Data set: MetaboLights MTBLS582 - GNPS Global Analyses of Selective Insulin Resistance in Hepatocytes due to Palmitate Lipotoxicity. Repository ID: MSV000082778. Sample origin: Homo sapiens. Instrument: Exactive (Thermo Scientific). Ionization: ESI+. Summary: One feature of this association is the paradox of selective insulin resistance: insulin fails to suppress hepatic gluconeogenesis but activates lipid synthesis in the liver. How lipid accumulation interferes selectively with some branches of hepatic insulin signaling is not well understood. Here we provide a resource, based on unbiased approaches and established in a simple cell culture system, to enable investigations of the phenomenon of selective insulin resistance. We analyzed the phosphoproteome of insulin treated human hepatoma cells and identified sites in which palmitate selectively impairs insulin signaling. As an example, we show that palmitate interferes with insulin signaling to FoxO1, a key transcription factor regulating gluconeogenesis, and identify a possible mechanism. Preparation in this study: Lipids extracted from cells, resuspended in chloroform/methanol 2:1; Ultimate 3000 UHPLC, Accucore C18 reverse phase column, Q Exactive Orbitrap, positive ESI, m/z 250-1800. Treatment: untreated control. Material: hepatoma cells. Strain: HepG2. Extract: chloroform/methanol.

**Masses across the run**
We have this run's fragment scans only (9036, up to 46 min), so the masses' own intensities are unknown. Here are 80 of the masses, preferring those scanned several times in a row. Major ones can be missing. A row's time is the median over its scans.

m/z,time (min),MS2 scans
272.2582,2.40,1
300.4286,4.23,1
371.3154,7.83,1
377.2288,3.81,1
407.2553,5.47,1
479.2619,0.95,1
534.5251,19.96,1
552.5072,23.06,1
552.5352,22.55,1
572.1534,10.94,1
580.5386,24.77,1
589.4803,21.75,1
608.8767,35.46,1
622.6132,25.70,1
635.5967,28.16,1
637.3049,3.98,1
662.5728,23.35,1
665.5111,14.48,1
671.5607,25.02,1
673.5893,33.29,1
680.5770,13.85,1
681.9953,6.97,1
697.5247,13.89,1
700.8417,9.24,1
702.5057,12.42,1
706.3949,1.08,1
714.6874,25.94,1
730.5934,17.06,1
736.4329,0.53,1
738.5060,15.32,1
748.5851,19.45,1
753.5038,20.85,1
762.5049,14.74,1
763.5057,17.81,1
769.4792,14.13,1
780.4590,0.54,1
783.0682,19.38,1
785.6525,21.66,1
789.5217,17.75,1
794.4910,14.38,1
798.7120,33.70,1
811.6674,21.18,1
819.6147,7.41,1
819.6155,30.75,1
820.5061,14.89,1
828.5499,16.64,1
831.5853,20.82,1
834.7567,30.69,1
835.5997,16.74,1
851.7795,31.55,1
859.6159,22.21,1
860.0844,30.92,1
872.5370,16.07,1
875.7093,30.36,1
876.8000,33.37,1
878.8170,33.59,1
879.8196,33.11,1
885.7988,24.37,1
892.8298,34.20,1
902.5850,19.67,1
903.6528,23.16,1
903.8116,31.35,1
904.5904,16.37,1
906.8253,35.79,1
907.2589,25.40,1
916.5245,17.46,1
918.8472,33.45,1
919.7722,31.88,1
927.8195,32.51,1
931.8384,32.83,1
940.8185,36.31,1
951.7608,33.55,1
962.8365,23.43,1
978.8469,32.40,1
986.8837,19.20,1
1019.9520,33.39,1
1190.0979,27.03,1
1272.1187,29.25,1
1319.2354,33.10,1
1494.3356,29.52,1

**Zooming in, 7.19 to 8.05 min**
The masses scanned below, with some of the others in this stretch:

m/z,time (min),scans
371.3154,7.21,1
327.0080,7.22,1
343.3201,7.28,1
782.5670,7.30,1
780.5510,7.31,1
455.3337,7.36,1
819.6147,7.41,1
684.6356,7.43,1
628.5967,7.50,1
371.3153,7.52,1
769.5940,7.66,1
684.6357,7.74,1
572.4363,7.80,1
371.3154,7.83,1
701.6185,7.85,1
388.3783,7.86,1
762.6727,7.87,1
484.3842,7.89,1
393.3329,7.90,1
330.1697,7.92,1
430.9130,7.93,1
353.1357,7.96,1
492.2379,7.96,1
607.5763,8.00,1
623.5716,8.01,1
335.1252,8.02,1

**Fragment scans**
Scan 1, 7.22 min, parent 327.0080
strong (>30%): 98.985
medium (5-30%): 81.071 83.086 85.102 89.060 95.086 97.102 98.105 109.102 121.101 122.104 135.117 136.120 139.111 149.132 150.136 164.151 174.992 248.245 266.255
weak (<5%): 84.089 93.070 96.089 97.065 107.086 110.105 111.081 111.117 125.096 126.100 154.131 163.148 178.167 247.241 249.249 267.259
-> Ion formula probably C9H19Cl3O4P+. Confidence 0.54.
Peaks:
81.071 C6H9+
83.086 C6H11+
85.102 C6H13+
95.086 C7H11+
97.065 C6H9O+
97.102 C7H13+
107.086 C8H11+
109.102 C8H13+
111.117 C8H15+
121.101 C9H13+
125.096 C8H13O+
139.111 C9H15O+

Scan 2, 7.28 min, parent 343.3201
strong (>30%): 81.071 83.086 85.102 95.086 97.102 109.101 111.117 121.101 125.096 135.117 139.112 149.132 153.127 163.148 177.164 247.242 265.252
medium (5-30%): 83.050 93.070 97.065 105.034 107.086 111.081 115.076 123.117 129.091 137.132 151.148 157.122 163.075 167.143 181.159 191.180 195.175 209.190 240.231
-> Likely formula C21H42O3 ([M+H]+, ion C21H43O3+). Confidence 0.99.
Peaks:
81.071 C6H9+
83.050 C5H7O+
83.086 C6H11+
85.102 C6H13+
93.070 C7H9+
95.086 C7H11+
97.065 C6H9O+
97.102 C7H13+
107.086 C8H11+
109.101 C8H13+
111.081 C7H11O+
111.117 C8H15+
115.076 C6H11O2+
121.101 C9H13+
123.117 C9H15+
125.096 C8H13O+
129.091 C7H13O2+
135.117 C10H15+
137.132 C10H17+
139.112 C9H15O+
149.132 C11H17+
151.148 C11H19+
153.127 C10H17O+
163.148 C12H19+
177.164 C13H21+
181.159 C12H21O+

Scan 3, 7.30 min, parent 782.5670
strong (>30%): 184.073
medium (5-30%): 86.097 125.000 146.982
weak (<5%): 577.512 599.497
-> Ion formula C42H82NNaO8P+; adduct and structure open. Confidence 0.95.
Peaks:
86.097 C5H12N+
146.982 C2H5NaO4P+

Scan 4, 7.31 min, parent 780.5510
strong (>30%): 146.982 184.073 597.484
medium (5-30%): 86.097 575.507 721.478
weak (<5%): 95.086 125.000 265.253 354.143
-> Ion formula C42H80NNaO8P+; adduct and structure open. Confidence 0.99.
Peaks:
86.097 C5H12N+
146.982 C2H5NaO4P+
721.478 C39H71NaO8P+ (C3H9N lost)

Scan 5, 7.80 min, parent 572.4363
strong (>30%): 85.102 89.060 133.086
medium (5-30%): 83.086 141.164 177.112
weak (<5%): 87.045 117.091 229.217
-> [M+NH4]+ of C28H58O10; a weak lead is CCCCCCCCCCOCCOCCOCCOCCOCCOCCOCCOCCOCCO or something close to it. Confidence 0.52.
Ranked candidates for C28H58O10 [M+NH4]+:
CCCCCCCCCCOCCOCCOCCOCCOCCOCCOCCOCCOCCO 0.32
CC(C)CCCCCCCOCCOCCOCCOCCOCCOCCOCCOCCOCCO 0.04
none of these 0.64
Peaks:
83.086 C6H11+
85.102 C6H13+
87.045 C4H7O2+
89.060 C4H9O2+
133.086 C6H13O3+
141.164 C10H21+
177.112 C8H17O4+

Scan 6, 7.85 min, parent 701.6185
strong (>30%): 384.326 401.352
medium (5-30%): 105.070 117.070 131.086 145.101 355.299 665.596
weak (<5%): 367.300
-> Ion formula probably C44H81N2O4+. Confidence 0.67.
Ranked candidates for C44H80N2O4 [M+H]+:
CCCCCCC(O)CCCCCCCCCCC(=O)NCc1cccc(CNC(=O)CCCCCCCCCCC(O)CCCCCC)c1 0.33
none of these 0.67
Peaks:
105.070 C8H9+
117.070 C9H9+
131.086 C10H11+
145.101 C11H13+
367.300 C26H39O+

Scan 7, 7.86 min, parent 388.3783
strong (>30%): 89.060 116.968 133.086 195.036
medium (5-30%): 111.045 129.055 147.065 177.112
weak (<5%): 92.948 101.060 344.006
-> By mass alone: 133.086 C6H13O3+, 129.055 C6H9O3+, 111.045 C6H7O2+, 89.060 C4H9O2+. Possible markers: 133.086 (polyethylene glycol unit), 89.060 (polyethylene glycol unit). No confident formula. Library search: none.

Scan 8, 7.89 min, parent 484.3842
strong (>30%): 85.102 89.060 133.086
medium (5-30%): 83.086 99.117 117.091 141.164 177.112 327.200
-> [M+NH4]+ of C24H50O8; a weak lead is CCCCCCCCCCOCCOCCOCCOCCOCCOCCOCCO or something close to it. Confidence 0.54.
Peaks:
83.086 C6H11+
85.102 C6H13+
89.060 C4H9O2+
99.117 C7H15+
117.091 C6H13O2+
133.086 C6H13O3+
141.164 C10H21+
177.112 C8H17O4+

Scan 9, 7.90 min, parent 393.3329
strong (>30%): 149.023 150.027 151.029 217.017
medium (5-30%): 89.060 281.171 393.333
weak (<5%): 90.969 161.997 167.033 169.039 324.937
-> Ion formula probably C20H45N2O5+. This ion alone may not settle the call.

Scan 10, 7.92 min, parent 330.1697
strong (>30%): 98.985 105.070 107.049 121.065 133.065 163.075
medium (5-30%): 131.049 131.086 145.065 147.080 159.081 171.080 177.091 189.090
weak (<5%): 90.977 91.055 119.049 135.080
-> [M+NH4]+ of C19H20O4; a weak lead is c1cc(OCC2CO2)ccc1Cc1ccc(OCC2CO2)cc1 or something close to it. Confidence 0.57.
Ranked candidates for C19H20O4 [M+NH4]+:
c1cc(OCC2CO2)ccc1Cc1ccc(OCC2CO2)cc1 0.15
c1ccc(OCC2CO2)c(Cc2ccccc2OCC2CO2)c1 0.12
c1ccc(OCC2CO2)c(Cc2ccc(OCC3CO3)cc2)c1 0.07
none of these 0.66
Peaks:
91.055 C7H7+
105.070 C8H9+
107.049 C7H7O+
121.065 C8H9O+
131.049 C9H7O+ (C10H17NO3 lost)
131.086 C10H11+ (C9H13NO4 lost)
133.065 C9H9O+ (C10H15NO3 lost)
145.065 C10H9O+ (C9H15NO3 lost)
147.080 C10H11O+ (C9H13NO3 lost)
159.081 C11H11O+ (C8H13NO3 lost)
163.075 C10H11O2+ (C9H13NO2 lost)
171.080 C12H11O+ (C7H13NO3 lost)

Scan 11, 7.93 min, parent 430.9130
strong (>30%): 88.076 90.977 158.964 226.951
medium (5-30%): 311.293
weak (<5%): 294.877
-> Likely salt cluster ion. Confidence 0.84.

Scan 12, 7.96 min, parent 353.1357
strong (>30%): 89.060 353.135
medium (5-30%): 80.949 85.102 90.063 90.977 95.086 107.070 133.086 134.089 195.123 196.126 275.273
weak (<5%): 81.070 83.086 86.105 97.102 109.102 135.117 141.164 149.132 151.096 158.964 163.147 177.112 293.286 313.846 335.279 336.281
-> By mass alone: 109.102 C8H13+, 107.070 C4H11O3+, 97.102 C7H13+, 95.086 C7H11+, 89.060 C4H9O2+, 85.102 C6H13+, 83.086 C6H11+. Possible markers: 89.060 (polyethylene glycol unit). No confident formula. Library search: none.

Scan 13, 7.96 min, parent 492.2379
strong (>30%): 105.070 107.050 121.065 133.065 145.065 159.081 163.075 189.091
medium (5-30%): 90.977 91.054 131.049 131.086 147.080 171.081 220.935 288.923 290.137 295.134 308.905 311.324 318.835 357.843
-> Likely formula C29H30O6 ([M+NH4]+, ion C29H34NO6+). Confidence 0.99.
Ranked candidates for C29H30O6 [M+NH4]+:
c1ccc(OCC2CO2)c(Cc2cccc(Cc3ccccc3OCC3CO3)c2OCC2CO2)c1 0.09
CC(c1ccc(OCC2CO2)cc1)(c1ccc(OCC2CO2)cc1)c1ccc(OCC2CO2)cc1 0.06
c1cc(OCC2CO2)ccc1Cc1ccc(Cc2ccc(OCC3CO3)cc2)c(OCC2CO2)c1 0.04
none of these 0.81
Peaks:
91.054 C7H7+
105.070 C8H9+
107.050 C7H7O+
121.065 C8H9O+
131.049 C9H7O+
131.086 C10H11+
133.065 C9H9O+
145.065 C10H9O+
147.080 C10H11O+
159.081 C11H11O+
163.075 C10H11O2+
171.081 C12H11O+
189.091 C12H13O2+
295.134 C19H19O3+ (C10H15NO3 lost)

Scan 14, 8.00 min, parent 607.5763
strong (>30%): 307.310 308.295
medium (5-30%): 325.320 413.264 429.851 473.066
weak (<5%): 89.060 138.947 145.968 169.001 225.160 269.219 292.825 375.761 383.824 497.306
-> Likely formula C38H74N2O3 ([M+H]+, ion C38H75N2O3+). This scan alone may not settle the call. Confidence 0.75.
Ranked candidates for C38H74N2O3 [M+H]+:
CCCCCCCCC=CCCCCCCCC(=O)NCCNC(=O)CCCCCCCCCCC(O)CCCCCC (in silico) 0.11
none of these 0.89
Peaks:
225.160 C12H21N2O2+
308.295 C20H38NO+

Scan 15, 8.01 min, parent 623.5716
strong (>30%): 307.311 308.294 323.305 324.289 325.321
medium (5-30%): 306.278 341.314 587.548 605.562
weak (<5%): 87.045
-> Likely formula C38H74N2O4 ([M+H]+, ion C38H75N2O4+).

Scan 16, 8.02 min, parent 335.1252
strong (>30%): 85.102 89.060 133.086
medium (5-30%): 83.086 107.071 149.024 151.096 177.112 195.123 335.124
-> Likely formula C19H20O4 ([M+Na]+, ion C19H20NaO4+). This ion alone may not settle the call. Confidence 0.80.
Peaks:
83.086 C6H11+
85.102 C6H13+
107.071 C4H11O3+
149.024 C8H5O3+ (C11H15NaO lost)
335.124 precursor

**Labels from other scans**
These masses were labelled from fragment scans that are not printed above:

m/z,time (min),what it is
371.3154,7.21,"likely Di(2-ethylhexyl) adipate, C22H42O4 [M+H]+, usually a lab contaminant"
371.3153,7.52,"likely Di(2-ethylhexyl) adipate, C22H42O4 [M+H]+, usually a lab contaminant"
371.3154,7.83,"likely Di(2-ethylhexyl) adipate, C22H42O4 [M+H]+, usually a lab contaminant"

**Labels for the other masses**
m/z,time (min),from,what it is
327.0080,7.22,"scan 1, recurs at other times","tentatively C9H19Cl3O4P+ (perhaps background, or a peak's tail)"
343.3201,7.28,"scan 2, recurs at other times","probably C21H42O3 [M+H]+ (perhaps background, or a peak's tail)"
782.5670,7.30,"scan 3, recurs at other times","C42H82NNaO8P+ (perhaps background, or a peak's tail)"
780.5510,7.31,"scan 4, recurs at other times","C42H80NNaO8P+ (perhaps background, or a peak's tail)"
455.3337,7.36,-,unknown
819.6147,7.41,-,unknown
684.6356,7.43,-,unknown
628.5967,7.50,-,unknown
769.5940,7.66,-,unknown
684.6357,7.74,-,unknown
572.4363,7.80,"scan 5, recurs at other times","tentatively CCCCCCCCCCOCCOCCOCCOCCOCCOCCOCCOCCOCCO or an isomer, C28H58O10 [M+NH4]+, usually a lab contaminant (perhaps background, or a peak's tail)"
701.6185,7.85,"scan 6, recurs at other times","tentatively C44H81N2O4+ (perhaps background, or a peak's tail)"
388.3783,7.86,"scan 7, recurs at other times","unknown (perhaps background, or a peak's tail)"
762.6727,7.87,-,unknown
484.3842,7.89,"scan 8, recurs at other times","tentatively CCCCCCCCCCOCCOCCOCCOCCOCCOCCOCCO or an isomer, C24H50O8 [M+NH4]+, usually a lab contaminant (perhaps background, or a peak's tail)"
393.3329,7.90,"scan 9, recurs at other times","tentatively C20H45N2O5+ (perhaps background, or a peak's tail)"
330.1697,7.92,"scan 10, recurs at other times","tentatively c1cc(OCC2CO2)ccc1Cc1ccc(OCC2CO2)cc1 or an isomer, C19H20O4 [M+NH4]+, usually a lab contaminant (perhaps background, or a peak's tail)"
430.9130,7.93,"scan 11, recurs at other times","probably a salt cluster ion (perhaps background, or a peak's tail)"
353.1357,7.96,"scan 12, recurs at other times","unknown (perhaps background, or a peak's tail)"
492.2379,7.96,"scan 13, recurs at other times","probably C29H30O6 [M+NH4]+ (perhaps background, or a peak's tail)"
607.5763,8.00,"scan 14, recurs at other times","probably C38H74N2O3 [M+H]+ (perhaps background, or a peak's tail)"
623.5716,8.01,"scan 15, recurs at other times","probably C38H74N2O4 [M+H]+ (perhaps background, or a peak's tail)"
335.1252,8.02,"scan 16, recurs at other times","probably C19H20O4 [M+Na]+ (perhaps background, or a peak's tail)"